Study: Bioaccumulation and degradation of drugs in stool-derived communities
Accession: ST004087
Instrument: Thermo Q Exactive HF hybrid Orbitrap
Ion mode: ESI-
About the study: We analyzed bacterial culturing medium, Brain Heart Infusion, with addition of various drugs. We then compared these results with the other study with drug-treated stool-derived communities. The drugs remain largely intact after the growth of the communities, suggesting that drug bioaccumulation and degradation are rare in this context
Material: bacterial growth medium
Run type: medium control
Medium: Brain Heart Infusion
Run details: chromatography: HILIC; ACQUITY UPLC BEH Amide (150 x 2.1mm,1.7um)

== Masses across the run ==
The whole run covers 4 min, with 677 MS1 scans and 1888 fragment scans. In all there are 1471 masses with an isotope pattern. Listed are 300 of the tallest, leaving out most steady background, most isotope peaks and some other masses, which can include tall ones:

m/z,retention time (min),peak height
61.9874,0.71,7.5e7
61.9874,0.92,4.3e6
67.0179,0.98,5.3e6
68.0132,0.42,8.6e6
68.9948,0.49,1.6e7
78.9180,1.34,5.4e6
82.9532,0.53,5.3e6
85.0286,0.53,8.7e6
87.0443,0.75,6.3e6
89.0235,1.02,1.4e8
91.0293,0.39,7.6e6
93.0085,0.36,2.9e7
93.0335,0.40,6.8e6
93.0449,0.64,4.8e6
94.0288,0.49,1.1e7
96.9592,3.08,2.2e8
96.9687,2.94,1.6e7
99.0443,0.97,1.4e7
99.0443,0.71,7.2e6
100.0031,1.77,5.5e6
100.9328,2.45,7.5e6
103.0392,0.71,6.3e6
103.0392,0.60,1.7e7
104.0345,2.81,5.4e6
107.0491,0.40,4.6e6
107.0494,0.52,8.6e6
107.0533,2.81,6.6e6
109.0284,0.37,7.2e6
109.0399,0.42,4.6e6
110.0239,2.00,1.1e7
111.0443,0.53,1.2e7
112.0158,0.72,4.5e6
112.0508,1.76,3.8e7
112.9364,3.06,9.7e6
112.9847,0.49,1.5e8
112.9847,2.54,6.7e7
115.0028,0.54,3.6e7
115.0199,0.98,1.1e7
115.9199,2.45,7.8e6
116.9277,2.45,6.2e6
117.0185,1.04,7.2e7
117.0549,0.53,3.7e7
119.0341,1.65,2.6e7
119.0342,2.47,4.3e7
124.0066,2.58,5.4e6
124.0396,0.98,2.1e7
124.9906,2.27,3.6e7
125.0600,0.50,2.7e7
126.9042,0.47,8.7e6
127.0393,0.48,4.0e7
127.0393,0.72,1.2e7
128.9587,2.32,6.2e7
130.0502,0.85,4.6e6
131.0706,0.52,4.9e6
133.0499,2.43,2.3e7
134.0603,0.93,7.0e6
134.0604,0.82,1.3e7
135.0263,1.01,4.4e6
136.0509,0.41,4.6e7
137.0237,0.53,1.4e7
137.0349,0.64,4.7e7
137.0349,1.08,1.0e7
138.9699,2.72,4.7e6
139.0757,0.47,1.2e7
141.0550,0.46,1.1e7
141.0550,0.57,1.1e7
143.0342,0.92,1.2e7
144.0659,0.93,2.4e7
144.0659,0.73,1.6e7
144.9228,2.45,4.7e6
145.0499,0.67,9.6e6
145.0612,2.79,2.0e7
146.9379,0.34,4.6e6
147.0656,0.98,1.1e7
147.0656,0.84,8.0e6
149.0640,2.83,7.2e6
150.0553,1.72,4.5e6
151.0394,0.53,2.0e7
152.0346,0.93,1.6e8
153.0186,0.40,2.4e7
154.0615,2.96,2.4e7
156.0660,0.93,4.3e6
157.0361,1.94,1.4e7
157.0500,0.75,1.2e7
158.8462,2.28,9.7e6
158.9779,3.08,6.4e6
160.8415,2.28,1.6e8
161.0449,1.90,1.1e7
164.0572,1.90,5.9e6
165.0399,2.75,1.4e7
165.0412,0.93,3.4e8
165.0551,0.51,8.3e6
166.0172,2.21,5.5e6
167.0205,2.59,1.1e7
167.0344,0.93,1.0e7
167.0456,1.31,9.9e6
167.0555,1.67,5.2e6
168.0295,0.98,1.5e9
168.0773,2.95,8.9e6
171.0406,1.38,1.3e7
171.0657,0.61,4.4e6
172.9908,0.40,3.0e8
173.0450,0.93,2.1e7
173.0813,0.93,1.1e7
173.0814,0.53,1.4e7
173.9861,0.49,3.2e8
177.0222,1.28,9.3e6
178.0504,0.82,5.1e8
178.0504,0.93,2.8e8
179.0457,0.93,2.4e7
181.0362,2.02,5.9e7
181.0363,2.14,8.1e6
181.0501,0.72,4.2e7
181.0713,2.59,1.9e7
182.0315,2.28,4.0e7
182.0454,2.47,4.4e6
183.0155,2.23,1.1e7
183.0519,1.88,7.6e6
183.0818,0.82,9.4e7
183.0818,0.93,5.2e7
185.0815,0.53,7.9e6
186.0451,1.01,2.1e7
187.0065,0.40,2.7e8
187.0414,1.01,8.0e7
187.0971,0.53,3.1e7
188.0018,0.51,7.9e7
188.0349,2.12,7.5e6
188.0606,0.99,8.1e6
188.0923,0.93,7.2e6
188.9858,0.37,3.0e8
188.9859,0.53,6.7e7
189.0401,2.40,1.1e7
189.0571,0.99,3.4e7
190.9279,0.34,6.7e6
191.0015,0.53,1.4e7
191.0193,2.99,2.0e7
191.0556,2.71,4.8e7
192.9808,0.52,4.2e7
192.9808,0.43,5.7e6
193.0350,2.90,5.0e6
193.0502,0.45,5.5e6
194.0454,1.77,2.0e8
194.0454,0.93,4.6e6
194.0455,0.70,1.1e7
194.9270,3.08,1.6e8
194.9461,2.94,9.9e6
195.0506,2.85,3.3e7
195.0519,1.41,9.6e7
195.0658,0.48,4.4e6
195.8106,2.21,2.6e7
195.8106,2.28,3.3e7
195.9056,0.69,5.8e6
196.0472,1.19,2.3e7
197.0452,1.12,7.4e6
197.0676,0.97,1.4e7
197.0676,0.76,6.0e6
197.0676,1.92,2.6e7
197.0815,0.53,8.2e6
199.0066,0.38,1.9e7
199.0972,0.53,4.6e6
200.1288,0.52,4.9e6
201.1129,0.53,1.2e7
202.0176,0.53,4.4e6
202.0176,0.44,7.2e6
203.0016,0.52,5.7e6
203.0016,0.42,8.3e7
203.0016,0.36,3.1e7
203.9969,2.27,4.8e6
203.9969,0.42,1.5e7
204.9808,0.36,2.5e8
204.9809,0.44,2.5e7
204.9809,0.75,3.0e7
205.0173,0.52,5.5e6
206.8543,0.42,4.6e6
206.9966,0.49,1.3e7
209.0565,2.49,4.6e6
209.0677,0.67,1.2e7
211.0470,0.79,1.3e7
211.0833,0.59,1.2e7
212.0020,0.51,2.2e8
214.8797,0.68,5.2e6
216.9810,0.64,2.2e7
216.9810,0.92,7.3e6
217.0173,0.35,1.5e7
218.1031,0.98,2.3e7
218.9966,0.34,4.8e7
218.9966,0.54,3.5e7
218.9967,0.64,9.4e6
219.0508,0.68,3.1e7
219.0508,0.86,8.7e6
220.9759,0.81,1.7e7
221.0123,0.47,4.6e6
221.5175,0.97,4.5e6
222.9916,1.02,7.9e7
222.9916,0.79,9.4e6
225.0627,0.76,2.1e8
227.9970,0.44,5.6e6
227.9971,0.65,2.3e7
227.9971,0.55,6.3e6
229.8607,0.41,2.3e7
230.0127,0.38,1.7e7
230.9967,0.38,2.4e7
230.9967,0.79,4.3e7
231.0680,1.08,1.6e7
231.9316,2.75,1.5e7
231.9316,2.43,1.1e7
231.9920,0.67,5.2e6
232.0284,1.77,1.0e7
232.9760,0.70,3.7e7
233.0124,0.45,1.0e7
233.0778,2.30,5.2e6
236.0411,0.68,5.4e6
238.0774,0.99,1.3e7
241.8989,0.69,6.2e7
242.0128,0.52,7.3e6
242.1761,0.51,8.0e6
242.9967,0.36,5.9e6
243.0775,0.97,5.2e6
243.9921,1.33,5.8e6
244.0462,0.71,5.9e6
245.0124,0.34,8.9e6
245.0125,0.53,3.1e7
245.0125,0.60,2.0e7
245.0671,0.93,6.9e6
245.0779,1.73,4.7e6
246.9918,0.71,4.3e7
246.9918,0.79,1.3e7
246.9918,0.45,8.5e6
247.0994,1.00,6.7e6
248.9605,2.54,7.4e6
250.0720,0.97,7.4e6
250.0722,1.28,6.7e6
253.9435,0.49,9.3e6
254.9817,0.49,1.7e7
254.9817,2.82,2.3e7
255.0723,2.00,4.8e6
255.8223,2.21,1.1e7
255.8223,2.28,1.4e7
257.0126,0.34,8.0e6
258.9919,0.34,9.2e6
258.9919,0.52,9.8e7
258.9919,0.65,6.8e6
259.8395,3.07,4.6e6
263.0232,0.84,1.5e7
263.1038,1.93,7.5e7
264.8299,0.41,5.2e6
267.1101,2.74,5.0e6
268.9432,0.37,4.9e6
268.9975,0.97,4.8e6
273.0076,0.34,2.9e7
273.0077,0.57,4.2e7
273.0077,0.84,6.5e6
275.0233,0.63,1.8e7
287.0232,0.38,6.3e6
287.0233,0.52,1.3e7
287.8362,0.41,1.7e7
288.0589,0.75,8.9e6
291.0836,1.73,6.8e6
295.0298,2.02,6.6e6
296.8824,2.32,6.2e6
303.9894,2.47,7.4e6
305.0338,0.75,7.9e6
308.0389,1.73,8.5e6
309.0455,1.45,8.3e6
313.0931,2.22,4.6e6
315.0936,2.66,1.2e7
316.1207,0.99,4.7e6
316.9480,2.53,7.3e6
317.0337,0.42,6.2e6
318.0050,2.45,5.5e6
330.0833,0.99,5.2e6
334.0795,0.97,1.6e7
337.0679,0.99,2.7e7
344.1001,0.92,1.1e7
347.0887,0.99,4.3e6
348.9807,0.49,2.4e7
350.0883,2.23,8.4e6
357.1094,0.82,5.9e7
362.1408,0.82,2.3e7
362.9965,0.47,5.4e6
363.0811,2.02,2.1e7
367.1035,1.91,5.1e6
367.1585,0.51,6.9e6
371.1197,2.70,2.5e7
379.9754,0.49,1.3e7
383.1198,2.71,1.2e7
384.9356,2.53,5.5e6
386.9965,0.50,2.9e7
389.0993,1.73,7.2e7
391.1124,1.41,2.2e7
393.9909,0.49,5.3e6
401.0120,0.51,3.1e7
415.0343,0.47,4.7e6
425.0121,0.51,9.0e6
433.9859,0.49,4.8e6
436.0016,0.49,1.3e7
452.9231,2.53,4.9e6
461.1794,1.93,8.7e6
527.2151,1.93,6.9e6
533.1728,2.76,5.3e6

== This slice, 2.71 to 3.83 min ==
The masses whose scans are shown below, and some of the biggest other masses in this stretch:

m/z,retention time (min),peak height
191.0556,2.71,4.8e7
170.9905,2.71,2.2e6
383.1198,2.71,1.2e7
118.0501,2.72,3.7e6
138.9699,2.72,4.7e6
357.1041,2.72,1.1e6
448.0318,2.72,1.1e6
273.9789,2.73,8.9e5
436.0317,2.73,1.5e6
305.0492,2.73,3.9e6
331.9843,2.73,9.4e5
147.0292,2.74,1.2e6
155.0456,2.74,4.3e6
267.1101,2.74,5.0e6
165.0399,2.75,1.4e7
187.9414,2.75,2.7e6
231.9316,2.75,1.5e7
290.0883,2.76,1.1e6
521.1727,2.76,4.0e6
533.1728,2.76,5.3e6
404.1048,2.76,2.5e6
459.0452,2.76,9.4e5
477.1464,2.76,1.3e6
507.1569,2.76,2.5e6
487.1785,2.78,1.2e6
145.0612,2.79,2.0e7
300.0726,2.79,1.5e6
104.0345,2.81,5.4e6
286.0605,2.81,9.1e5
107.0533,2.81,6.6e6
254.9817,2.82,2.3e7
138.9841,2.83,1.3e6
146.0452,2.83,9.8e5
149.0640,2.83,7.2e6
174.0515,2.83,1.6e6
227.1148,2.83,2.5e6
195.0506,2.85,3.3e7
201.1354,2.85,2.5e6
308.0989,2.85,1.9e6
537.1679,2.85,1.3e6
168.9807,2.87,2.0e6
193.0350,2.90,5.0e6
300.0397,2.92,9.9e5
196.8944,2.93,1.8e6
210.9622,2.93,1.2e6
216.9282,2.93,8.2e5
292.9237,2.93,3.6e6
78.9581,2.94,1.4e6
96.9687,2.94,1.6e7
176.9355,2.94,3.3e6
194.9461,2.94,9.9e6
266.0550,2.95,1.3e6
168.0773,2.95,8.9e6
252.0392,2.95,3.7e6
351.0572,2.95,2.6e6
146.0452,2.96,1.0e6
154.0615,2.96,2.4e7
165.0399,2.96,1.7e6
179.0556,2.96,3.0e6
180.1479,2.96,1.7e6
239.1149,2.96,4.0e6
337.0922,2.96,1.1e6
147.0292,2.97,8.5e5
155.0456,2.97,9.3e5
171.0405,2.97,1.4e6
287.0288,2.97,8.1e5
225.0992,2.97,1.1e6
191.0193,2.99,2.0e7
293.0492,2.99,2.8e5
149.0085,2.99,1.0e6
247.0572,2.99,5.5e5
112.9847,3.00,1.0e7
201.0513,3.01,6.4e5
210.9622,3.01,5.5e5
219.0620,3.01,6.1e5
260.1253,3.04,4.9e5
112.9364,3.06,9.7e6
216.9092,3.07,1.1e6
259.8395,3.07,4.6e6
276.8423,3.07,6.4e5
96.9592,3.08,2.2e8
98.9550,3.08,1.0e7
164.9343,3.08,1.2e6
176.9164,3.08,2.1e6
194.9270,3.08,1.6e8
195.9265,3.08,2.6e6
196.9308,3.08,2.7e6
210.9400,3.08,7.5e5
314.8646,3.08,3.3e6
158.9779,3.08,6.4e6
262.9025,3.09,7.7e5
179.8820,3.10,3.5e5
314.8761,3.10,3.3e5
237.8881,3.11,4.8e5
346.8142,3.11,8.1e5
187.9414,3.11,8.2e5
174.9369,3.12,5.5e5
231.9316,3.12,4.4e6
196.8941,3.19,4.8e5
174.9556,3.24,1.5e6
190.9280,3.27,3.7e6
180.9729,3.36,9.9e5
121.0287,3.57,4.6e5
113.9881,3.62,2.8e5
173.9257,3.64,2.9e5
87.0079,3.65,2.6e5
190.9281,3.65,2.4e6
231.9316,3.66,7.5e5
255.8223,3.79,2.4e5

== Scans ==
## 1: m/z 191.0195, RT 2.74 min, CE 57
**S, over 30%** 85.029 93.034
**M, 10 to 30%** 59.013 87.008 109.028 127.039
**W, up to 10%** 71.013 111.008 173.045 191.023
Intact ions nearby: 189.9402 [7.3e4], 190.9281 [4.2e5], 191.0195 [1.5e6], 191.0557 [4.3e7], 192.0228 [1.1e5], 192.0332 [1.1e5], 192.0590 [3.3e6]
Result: Citric acid, O=C(O)CC(O)(CC(=O)O)C(=O)O; C6H8O7, [M-H]-. No standard was run. Class: Carboxylic acids and derivatives.
Peak assignments: 111.008 = C5H3O3- (loss of CH4O4) | 87.008 = C3H3O3- | 85.029 = C4H5O2- | 71.013 = C3H3O2- | 59.013 = C2H3O2- acetate or sugar cross-ring ion
Possible structures for C6H8O7 [M-H]- (probability): Citric acid, O=C(O)CC(O)(CC(=O)O)C(=O)O: 0.92 | other: 0.08

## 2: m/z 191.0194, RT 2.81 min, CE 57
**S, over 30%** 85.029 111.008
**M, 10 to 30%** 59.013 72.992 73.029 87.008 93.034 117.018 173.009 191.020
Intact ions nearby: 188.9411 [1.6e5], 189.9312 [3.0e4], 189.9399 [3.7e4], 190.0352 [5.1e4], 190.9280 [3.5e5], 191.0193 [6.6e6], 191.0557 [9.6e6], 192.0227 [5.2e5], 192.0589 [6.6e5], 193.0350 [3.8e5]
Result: Tentatively Citric acid, O=C(O)CC(O)(CC(=O)O)C(=O)O (C6H8O7, [M-H]-). Class: Carboxylic acids and derivatives. The spectrum may be mixed.
Peak assignments: 191.020 = C6H7O7- (precursor) | 173.009 = C6H5O6- (loss of H2O) | 117.018 = C4H5O4- (loss of C2H2O3) | 111.008 = C5H3O3- (loss of CH4O4) | 87.008 = C3H3O3- | 85.029 = C4H5O2- | 73.029 = C3H5O2- | 72.992 = C2HO3- | 59.013 = C2H3O2-
Possible structures for C6H8O7 [M-H]- (probability): Citric acid, O=C(O)CC(O)(CC(=O)O)C(=O)O: 0.63 | 2-(dioxiran-3-ylmethyl)-2-hydroxybutanedioic acid, O=C(O)CC(O)(CC1OO1)C(=O)O: 0.05 | 1-hydroxypropane-1,1,3-tricarboxylic acid, O=C(O)CCC(O)(C(=O)O)C(=O)O: 0.05 | 2-[(3R)-3,5,5-trihydroxy-2-oxooxolan-3-yl]acetic acid, O=C(O)CC1(O)CC(O)(O)OC1=O: 0.05 | other: 0.22

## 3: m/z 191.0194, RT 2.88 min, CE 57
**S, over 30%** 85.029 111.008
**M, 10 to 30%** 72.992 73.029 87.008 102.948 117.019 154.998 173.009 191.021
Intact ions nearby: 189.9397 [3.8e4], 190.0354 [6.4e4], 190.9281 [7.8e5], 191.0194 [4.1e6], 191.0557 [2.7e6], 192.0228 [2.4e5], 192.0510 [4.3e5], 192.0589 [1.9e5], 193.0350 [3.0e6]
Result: C6H7O7-; most likely C6H8O7 as [M-H]-. No structure assigned. Class: Carboxylic acids and derivatives.
Peak assignments: 173.009 = C6H5O6- (loss of H2O) | 117.019 = C4H5O4- (loss of C2H2O3) | 111.008 = C5H3O3- (loss of CH4O4) | 87.008 = C3H3O3- | 85.029 = C4H5O2- | 73.029 = C3H5O2- | 72.992 = C2HO3-
Possible structures for C6H8O7 [M-H]- (probability): Citric acid, O=C(O)CC(O)(CC(=O)O)C(=O)O: 0.28 | Isocitric acid, O=C(O)CC(C(=O)O)C(O)C(=O)O: 0.14 | 2-(dioxiran-3-ylmethyl)-2-hydroxybutanedioic acid, O=C(O)CC(O)(CC1OO1)C(=O)O: 0.03 | other: 0.55

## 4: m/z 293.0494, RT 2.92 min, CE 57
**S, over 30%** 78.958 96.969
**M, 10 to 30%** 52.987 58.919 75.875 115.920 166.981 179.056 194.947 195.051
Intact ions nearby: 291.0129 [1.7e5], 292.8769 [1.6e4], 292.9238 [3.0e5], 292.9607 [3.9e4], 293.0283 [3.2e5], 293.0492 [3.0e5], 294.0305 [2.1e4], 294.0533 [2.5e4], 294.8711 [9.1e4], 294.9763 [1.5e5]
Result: Best ion formula, uncertain: C8H14NaO10-. This ion alone may not settle the call. Some main peaks are unassigned, so the spectrum may be mixed. The spectrum may be mixed.

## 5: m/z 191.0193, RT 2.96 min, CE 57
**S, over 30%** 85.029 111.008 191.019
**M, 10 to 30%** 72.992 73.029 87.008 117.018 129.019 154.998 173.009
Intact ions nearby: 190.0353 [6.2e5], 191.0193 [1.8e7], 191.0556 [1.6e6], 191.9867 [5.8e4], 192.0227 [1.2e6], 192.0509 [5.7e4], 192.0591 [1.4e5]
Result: Likely Citric acid, O=C(O)CC(O)(CC(=O)O)C(=O)O (C6H8O7, [M-H]-). Class: Carboxylic acids and derivatives.
Peak assignments: 191.019 = C6H7O7- (precursor) | 173.009 = C6H5O6- (loss of H2O) | 129.019 = C5H5O4- (loss of CH2O3) | 117.018 = C4H5O4- (loss of C2H2O3) | 111.008 = C5H3O3- (loss of CH4O4) | 87.008 = C3H3O3- | 85.029 = C4H5O2- | 73.029 = C3H5O2- | 72.992 = C2HO3-
Possible structures for C6H8O7 [M-H]- (probability): Citric acid, O=C(O)CC(O)(CC(=O)O)C(=O)O: 0.89 | other: 0.11

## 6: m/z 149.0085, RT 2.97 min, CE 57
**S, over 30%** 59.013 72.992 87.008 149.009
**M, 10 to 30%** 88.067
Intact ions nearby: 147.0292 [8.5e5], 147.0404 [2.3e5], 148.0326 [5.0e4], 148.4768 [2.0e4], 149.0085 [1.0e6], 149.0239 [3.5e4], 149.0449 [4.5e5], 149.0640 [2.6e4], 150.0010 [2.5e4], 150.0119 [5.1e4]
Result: Tartaric acid, O=C(O)C(O)C(O)C(=O)O; C4H6O6, [M-H]-. No standard was run. Class: Organooxygen compounds.
Peak assignments: 149.009 = C4H5O6- (precursor) | 87.008 = C3H3O3- (loss of CH2O3) | 72.992 = C2HO3- (loss of C2H4O3) | 59.013 = C2H3O2- acetate or sugar cross-ring ion
Possible structures for C4H6O6 [M-H]- (probability): Tartaric acid, O=C(O)C(O)C(O)C(=O)O: 0.92 | other: 0.08

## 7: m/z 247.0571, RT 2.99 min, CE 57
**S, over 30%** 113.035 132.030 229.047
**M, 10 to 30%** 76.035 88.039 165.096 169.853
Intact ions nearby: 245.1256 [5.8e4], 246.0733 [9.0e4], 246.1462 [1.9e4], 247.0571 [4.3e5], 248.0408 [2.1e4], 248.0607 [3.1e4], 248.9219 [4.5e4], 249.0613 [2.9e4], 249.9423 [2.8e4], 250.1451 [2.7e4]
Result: The ion is C8H11N2O7-. Class: Carboxylic acids and derivatives.
Peak assignments: 229.047 = C8H9N2O6- (loss of H2O) | 132.030 = C4H6NO4- | 113.035 = C4H5N2O2- | 88.039 = C3H6NO2-

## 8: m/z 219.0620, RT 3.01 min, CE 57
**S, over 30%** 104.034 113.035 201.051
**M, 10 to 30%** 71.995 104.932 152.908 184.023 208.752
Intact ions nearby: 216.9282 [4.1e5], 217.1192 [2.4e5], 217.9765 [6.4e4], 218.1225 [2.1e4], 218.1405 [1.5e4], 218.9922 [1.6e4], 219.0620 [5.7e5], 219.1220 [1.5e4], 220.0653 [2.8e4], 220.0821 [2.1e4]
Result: Tentatively H-ser-asp-oh, NC(CO)C(=O)NC(CC(=O)O)C(=O)O or a related isomer (C7H12N2O6, [M-H]-). Class: Carboxylic acids and derivatives. This scan alone may not settle the call.
Peak assignments: 201.051 = C7H9N2O5- (loss of H2O) | 184.023 = C7H6NO5- (loss of H2O + NH3) | 113.035 = C4H5N2O2- | 104.034 = C3H6NO3-

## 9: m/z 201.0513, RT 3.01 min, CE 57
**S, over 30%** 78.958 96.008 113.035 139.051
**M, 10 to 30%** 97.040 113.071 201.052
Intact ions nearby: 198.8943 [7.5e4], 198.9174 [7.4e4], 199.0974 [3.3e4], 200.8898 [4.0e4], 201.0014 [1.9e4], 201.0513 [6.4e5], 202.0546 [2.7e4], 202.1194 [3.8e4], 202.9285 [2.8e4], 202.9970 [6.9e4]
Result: Elutes with scan 8, which has this ion among its fragments, so it may be a piece formed before the scan. From this scan alone: Best ion formula, uncertain: C7H9N2O5-.
Peak assignments: 201.052 = C7H9N2O5- (precursor) | 139.051 = C6H7N2O2- (loss of CH2O3) | 113.071 = C5H9N2O- (loss of C2O4) | 113.035 = C4H5N2O2- (loss of C3H4O3) | 97.040 = C4H5N2O- | 96.008 = C4H2NO2-

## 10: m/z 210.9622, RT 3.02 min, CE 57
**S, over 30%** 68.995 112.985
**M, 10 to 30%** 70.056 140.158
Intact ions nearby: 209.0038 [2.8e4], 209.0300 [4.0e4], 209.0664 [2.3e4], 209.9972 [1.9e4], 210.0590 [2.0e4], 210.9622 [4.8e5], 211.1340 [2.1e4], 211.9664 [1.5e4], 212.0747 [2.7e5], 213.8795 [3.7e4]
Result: Likely inorganic or metal-containing ion. This scan alone may not settle the call.

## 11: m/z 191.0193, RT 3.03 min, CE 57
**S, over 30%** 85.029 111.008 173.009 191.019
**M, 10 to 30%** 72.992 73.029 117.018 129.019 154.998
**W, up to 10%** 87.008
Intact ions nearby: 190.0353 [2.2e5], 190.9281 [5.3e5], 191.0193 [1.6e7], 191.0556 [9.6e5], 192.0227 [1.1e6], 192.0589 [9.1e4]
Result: Likely Citric acid, O=C(O)CC(O)(CC(=O)O)C(=O)O (C6H8O7, [M-H]-). Class: Carboxylic acids and derivatives.
Peak assignments: 191.019 = C6H7O7- (precursor) | 173.009 = C6H5O6- (loss of H2O) | 129.019 = C5H5O4- (loss of CH2O3) | 117.018 = C4H5O4- (loss of C2H2O3) | 111.008 = C5H3O3- (loss of CH4O4) | 87.008 = C3H3O3- | 85.029 = C4H5O2- | 73.029 = C3H5O2- | 72.992 = C2HO3-
Possible structures for C6H8O7 [M-H]- (probability): Citric acid, O=C(O)CC(O)(CC(=O)O)C(=O)O: 0.88 | other: 0.12

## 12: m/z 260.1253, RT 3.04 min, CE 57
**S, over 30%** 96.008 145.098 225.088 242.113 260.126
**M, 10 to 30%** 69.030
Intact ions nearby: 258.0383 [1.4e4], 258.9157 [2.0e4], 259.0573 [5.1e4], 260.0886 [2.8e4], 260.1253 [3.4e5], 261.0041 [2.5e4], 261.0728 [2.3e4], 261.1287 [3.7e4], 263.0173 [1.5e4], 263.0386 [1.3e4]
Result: C10H18N3O5-; most likely C10H19N3O5 as [M-H]-. No structure assigned. This scan alone may not settle the call.
Peak assignments: 260.126 = C10H18N3O5- (precursor) | 242.113 = C10H16N3O4- (loss of H2O) | 225.088 = C10H13N2O4- (loss of H2O + NH3) | 145.098 = C6H13N2O2- | 96.008 = C4H2NO2-

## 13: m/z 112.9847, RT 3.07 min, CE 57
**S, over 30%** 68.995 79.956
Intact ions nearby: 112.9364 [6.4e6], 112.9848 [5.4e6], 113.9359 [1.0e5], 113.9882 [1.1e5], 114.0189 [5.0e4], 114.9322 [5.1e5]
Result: C2F3O2-; most likely C2HF3O2 as [M-H]-. No structure assigned. Class: Carboxylic acids and derivatives. The spectrum may be mixed.
Peak assignments: 68.995 = CF3- (loss of CO2)
Possible structures for C2HF3O2 [M-H]- (probability): Trifluoroacetic acid, O=C(O)C(F)(F)F: 0.47 | 2,2-difluoro-2-hydroxyacetyl fluoride, O=C(F)C(O)(F)F: 0.05 | 3,3,4-trifluorodioxetane, FC1OOC1(F)F: 0.04 | other: 0.44

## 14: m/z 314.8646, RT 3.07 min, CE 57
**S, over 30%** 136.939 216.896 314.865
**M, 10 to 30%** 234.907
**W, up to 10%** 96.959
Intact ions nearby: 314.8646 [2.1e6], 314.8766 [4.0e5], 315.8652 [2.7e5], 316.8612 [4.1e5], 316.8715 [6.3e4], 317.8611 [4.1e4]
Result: Likely inorganic or metal-containing ion.

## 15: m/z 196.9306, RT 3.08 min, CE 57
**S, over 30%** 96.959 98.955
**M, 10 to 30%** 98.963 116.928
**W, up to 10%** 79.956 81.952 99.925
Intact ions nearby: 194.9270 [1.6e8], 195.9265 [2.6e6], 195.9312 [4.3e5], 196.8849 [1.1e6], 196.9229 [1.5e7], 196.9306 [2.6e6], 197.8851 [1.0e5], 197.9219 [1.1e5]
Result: Likely inorganic or metal-containing ion. The spectrum may be mixed.

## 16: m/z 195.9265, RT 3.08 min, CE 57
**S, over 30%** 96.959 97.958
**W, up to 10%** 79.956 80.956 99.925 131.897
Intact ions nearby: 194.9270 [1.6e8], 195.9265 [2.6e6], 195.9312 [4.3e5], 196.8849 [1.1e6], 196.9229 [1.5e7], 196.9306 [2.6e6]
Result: Likely inorganic or metal-containing ion.

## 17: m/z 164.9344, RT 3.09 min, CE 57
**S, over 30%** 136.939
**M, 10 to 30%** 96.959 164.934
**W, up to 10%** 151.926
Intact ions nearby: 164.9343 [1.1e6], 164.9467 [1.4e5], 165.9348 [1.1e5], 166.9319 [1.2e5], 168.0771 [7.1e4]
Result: Likely inorganic or metal-containing ion.

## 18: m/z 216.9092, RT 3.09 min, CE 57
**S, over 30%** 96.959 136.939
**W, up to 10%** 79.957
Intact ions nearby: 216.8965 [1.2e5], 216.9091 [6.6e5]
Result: Likely inorganic or metal-containing ion. This scan alone may not settle the call.

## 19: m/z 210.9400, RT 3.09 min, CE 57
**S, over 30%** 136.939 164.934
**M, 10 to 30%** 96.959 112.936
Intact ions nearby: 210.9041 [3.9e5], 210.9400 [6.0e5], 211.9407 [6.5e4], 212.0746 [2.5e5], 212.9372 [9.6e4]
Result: Likely inorganic or metal-containing ion.

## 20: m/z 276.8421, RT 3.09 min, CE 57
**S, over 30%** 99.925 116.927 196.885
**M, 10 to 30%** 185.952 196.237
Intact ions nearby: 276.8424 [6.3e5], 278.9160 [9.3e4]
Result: Likely inorganic or metal-containing ion.

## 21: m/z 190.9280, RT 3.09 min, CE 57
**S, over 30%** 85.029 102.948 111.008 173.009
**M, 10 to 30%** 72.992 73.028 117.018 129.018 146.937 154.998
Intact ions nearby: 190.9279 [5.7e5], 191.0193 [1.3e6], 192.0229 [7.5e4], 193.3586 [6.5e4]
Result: Likely inorganic or metal-containing ion. The spectrum may be mixed.

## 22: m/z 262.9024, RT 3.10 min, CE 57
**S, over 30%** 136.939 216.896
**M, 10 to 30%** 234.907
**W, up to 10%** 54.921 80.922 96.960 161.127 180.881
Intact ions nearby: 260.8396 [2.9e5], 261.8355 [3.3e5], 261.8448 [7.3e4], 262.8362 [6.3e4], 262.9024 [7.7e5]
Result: Precursor loses CO to 234.907, CH2O2 to 216.896. No confident formula. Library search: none.

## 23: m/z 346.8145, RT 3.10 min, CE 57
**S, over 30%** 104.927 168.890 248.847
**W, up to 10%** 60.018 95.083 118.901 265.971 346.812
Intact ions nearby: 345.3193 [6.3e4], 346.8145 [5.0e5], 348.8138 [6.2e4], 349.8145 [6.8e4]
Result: Likely inorganic or metal-containing ion.

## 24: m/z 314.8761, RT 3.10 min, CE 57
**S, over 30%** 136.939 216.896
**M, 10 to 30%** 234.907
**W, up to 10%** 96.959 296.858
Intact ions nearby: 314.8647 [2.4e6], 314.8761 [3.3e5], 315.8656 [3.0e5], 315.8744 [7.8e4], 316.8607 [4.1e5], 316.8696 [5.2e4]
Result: Likely inorganic or metal-containing ion. The spectrum may be mixed.

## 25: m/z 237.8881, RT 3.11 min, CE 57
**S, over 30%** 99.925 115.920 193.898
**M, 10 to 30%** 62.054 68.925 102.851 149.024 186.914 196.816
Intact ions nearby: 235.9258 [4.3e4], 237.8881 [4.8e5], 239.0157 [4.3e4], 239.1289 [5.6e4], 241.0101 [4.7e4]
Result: Likely inorganic or metal-containing ion.

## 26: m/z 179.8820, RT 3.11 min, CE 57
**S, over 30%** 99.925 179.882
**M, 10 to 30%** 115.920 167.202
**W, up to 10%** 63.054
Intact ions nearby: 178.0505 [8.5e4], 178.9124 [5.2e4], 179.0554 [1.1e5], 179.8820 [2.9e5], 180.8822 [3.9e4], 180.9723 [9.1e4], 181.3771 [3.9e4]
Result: Likely inorganic or metal-containing ion.

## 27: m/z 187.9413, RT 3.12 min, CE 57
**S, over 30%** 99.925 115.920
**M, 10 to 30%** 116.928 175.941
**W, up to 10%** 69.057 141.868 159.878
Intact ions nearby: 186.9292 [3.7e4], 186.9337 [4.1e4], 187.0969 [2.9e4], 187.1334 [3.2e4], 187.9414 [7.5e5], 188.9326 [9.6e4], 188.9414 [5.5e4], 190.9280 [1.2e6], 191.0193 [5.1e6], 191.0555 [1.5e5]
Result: Likely inorganic or metal-containing ion.

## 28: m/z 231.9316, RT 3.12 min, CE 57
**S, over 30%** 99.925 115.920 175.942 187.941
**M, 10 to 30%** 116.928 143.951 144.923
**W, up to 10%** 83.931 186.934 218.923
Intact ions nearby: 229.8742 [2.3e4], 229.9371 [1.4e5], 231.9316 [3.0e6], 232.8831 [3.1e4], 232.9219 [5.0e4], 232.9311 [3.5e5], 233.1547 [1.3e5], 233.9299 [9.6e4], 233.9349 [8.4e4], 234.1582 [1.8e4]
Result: Likely inorganic or metal-containing ion.

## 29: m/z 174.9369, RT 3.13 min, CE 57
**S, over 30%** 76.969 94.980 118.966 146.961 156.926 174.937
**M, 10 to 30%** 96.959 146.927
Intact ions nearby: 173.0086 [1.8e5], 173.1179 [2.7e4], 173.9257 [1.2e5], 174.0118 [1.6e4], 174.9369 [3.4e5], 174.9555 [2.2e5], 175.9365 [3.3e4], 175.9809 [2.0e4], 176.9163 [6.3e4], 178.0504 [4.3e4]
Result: Likely inorganic or metal-containing ion.

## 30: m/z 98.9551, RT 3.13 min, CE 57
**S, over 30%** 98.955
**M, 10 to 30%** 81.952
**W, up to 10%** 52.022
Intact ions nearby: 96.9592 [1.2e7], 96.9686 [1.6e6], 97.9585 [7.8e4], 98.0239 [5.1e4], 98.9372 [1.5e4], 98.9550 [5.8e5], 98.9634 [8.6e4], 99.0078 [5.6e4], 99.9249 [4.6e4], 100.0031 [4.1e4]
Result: Likely inorganic or metal-containing ion.

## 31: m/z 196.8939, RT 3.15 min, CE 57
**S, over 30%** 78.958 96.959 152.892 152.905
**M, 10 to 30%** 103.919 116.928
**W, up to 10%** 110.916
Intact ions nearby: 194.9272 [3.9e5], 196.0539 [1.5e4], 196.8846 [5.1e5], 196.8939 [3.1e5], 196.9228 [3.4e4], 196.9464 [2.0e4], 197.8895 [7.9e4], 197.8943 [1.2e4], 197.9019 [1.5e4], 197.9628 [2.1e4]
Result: Likely inorganic or metal-containing ion. The spectrum may be mixed.

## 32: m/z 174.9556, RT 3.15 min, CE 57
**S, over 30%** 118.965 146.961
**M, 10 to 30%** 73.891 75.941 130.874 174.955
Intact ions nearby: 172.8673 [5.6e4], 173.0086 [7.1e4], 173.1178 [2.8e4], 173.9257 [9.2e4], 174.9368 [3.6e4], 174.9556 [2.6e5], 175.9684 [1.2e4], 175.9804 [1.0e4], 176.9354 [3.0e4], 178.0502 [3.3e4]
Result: Likely inorganic or metal-containing ion. This scan alone may not settle the call.

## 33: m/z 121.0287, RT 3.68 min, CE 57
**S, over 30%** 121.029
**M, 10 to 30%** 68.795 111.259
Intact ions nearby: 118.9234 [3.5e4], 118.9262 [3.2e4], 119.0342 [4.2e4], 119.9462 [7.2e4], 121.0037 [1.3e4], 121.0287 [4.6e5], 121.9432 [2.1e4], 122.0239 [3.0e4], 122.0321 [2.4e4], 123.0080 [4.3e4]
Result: Best ion formula, uncertain: C7H5O2-. Possibly formed in the source.

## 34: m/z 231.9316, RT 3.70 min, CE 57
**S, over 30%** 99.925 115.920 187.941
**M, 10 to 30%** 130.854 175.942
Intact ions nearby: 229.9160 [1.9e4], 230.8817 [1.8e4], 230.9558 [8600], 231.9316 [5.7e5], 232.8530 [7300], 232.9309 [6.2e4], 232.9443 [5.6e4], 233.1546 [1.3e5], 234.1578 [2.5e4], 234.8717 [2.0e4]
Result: Likely inorganic or metal-containing ion.

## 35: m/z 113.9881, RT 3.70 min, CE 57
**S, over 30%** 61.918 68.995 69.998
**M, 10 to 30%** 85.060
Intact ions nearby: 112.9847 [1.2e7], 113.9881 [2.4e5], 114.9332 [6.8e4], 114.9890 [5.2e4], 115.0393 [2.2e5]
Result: The ion is C2F3O2-. The selected precursor is its M+1 isotope peak.

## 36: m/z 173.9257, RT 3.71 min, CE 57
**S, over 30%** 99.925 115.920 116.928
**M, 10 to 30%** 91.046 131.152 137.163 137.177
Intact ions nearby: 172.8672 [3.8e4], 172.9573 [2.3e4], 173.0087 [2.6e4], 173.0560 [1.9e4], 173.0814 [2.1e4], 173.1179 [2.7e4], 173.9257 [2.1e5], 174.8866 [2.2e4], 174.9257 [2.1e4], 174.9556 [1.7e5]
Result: Likely metal adduct ion.

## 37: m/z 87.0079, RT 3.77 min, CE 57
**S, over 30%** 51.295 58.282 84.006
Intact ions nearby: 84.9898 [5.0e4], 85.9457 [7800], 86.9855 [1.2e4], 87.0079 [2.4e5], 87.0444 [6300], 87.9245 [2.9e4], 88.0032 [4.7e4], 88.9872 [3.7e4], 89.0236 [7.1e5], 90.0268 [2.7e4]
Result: Best ion formula, uncertain: C3H3O3-. Possibly formed in the source. Some main peaks are unassigned, so the spectrum may be mixed.

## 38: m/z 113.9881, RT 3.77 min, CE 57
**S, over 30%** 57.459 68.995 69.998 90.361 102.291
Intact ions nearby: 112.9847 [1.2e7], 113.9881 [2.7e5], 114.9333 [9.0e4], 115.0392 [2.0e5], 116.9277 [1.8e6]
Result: The ion is C2F3O2-. The selected precursor is its M+1 isotope peak.

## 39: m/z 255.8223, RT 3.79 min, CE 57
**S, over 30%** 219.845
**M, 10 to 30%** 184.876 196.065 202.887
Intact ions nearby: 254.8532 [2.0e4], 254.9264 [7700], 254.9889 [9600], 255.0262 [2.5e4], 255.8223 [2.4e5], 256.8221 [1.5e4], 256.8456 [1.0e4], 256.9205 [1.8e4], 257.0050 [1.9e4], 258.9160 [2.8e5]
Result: Likely inorganic or metal-containing ion.

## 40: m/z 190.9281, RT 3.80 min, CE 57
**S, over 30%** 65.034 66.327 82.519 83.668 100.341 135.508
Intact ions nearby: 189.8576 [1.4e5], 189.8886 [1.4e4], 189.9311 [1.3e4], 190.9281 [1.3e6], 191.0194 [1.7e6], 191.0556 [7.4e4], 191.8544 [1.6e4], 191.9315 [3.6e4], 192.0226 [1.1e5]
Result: Likely inorganic or metal-containing ion. This scan alone may not settle the call. The spectrum may be mixed.

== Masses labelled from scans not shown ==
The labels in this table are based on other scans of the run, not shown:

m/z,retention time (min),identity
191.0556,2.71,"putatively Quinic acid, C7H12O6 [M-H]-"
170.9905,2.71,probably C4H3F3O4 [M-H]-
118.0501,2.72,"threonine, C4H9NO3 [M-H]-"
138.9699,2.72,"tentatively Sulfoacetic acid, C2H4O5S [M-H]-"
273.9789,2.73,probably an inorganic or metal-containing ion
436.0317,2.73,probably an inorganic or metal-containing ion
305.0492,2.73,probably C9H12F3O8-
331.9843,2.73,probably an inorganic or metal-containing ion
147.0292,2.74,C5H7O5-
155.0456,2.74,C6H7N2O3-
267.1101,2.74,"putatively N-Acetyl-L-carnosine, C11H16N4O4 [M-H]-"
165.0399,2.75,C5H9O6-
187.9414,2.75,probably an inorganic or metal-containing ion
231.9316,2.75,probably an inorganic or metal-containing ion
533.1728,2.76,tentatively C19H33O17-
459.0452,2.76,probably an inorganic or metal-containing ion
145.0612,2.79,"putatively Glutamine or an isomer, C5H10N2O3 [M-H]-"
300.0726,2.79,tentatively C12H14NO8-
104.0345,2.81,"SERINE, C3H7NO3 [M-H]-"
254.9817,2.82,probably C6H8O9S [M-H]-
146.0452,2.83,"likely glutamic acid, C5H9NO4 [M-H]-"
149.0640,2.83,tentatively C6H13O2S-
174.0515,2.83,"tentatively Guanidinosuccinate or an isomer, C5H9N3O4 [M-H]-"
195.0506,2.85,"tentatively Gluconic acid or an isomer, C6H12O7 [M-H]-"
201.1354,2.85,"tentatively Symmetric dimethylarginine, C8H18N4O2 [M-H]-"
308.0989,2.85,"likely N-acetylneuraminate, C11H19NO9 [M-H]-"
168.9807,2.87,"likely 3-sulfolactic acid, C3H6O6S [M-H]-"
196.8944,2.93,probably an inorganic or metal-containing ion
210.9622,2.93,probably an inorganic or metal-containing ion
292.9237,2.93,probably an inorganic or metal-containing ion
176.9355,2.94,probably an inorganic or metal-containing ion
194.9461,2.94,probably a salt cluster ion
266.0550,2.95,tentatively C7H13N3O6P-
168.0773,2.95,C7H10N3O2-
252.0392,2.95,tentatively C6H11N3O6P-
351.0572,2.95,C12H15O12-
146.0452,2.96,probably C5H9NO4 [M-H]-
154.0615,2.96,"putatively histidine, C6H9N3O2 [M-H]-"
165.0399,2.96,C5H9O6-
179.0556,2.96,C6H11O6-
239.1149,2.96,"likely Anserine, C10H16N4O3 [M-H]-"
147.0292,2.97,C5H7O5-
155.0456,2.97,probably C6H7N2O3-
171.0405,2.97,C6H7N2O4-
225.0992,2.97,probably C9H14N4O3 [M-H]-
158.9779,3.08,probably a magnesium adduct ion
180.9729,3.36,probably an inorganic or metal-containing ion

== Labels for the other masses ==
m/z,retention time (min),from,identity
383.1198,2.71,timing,probably [2M-H]- of the molecule that gives 191.0556 (putatively Quinic acid)
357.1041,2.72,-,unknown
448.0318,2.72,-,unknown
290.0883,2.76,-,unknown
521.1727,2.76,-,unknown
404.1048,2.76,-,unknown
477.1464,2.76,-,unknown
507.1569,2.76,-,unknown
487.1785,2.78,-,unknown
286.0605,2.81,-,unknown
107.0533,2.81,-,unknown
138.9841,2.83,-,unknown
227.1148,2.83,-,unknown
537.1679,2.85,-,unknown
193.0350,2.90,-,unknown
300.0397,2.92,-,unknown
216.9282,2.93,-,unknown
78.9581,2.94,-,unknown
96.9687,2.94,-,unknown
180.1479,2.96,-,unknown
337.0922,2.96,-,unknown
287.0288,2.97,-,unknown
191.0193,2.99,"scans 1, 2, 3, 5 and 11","Citric acid, C6H8O7 [M-H]-"
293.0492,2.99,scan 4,tentatively C8H14NaO10- (the spectrum may be mixed)
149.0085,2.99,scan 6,"Tartaric acid, C4H6O6 [M-H]-"
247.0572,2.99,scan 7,C8H11N2O7-
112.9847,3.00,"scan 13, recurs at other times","probably C2HF3O2 [M-H]- (the spectrum may be mixed) (perhaps background, or a peak's tail)"
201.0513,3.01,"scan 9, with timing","C7H9N2O5-, probably an in-source fragment of the molecule that gives 219.0620 (tentatively H-ser-asp-oh or an isomer)"
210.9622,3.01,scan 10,probably an inorganic or metal-containing ion
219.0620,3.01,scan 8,"tentatively H-ser-asp-oh or an isomer, C7H12N2O6 [M-H]-"
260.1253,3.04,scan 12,probably C10H19N3O5 [M-H]-
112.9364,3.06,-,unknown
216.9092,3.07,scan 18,probably an inorganic or metal-containing ion
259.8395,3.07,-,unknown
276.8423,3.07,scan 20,probably an inorganic or metal-containing ion
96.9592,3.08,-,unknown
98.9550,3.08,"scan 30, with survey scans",probably an isotope peak of 96.9592
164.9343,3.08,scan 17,probably an inorganic or metal-containing ion
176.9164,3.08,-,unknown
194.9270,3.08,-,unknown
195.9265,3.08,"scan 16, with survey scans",probably an isotope peak of 194.9270
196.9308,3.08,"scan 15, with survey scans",probably an isotope peak of 194.9270
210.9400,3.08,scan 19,probably an inorganic or metal-containing ion
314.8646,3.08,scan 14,probably an inorganic or metal-containing ion
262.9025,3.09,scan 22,unknown
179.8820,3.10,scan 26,probably an inorganic or metal-containing ion
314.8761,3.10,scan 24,probably an inorganic or metal-containing ion
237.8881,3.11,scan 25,probably an inorganic or metal-containing ion
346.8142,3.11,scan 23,probably an inorganic or metal-containing ion
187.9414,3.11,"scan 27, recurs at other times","probably an inorganic or metal-containing ion (perhaps background, or a peak's tail)"
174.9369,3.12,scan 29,probably an inorganic or metal-containing ion
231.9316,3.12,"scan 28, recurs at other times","probably an inorganic or metal-containing ion (perhaps background, or a peak's tail)"
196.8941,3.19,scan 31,probably an inorganic or metal-containing ion
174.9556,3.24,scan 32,probably an inorganic or metal-containing ion
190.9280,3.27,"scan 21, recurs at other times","probably an inorganic or metal-containing ion (perhaps background, or a peak's tail)"
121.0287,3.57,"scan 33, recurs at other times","tentatively C7H5O2- (perhaps background, or a peak's tail)"
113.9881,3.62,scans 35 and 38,perhaps an isotope peak of C2F3O2-
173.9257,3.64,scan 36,probably a metal adduct ion
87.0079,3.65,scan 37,tentatively C3H3O3- (the spectrum may be mixed)
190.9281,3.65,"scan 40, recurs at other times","probably an inorganic or metal-containing ion (perhaps background, or a peak's tail)"
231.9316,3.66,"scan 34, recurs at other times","probably an inorganic or metal-containing ion (perhaps background, or a peak's tail)"
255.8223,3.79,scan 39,probably an inorganic or metal-containing ion

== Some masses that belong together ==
- At 2.71 min, 2 masses probably come from one molecule, putatively Quinic acid (C7H12O6): 191.0556 [M-H]- and 383.1198 [2M-H]-.
- At 3.01 min, 2 masses probably come from one molecule, tentatively H-ser-asp-oh or an isomer (C7H12N2O6): 219.0620 [M-H]- and 201.0513 fragment.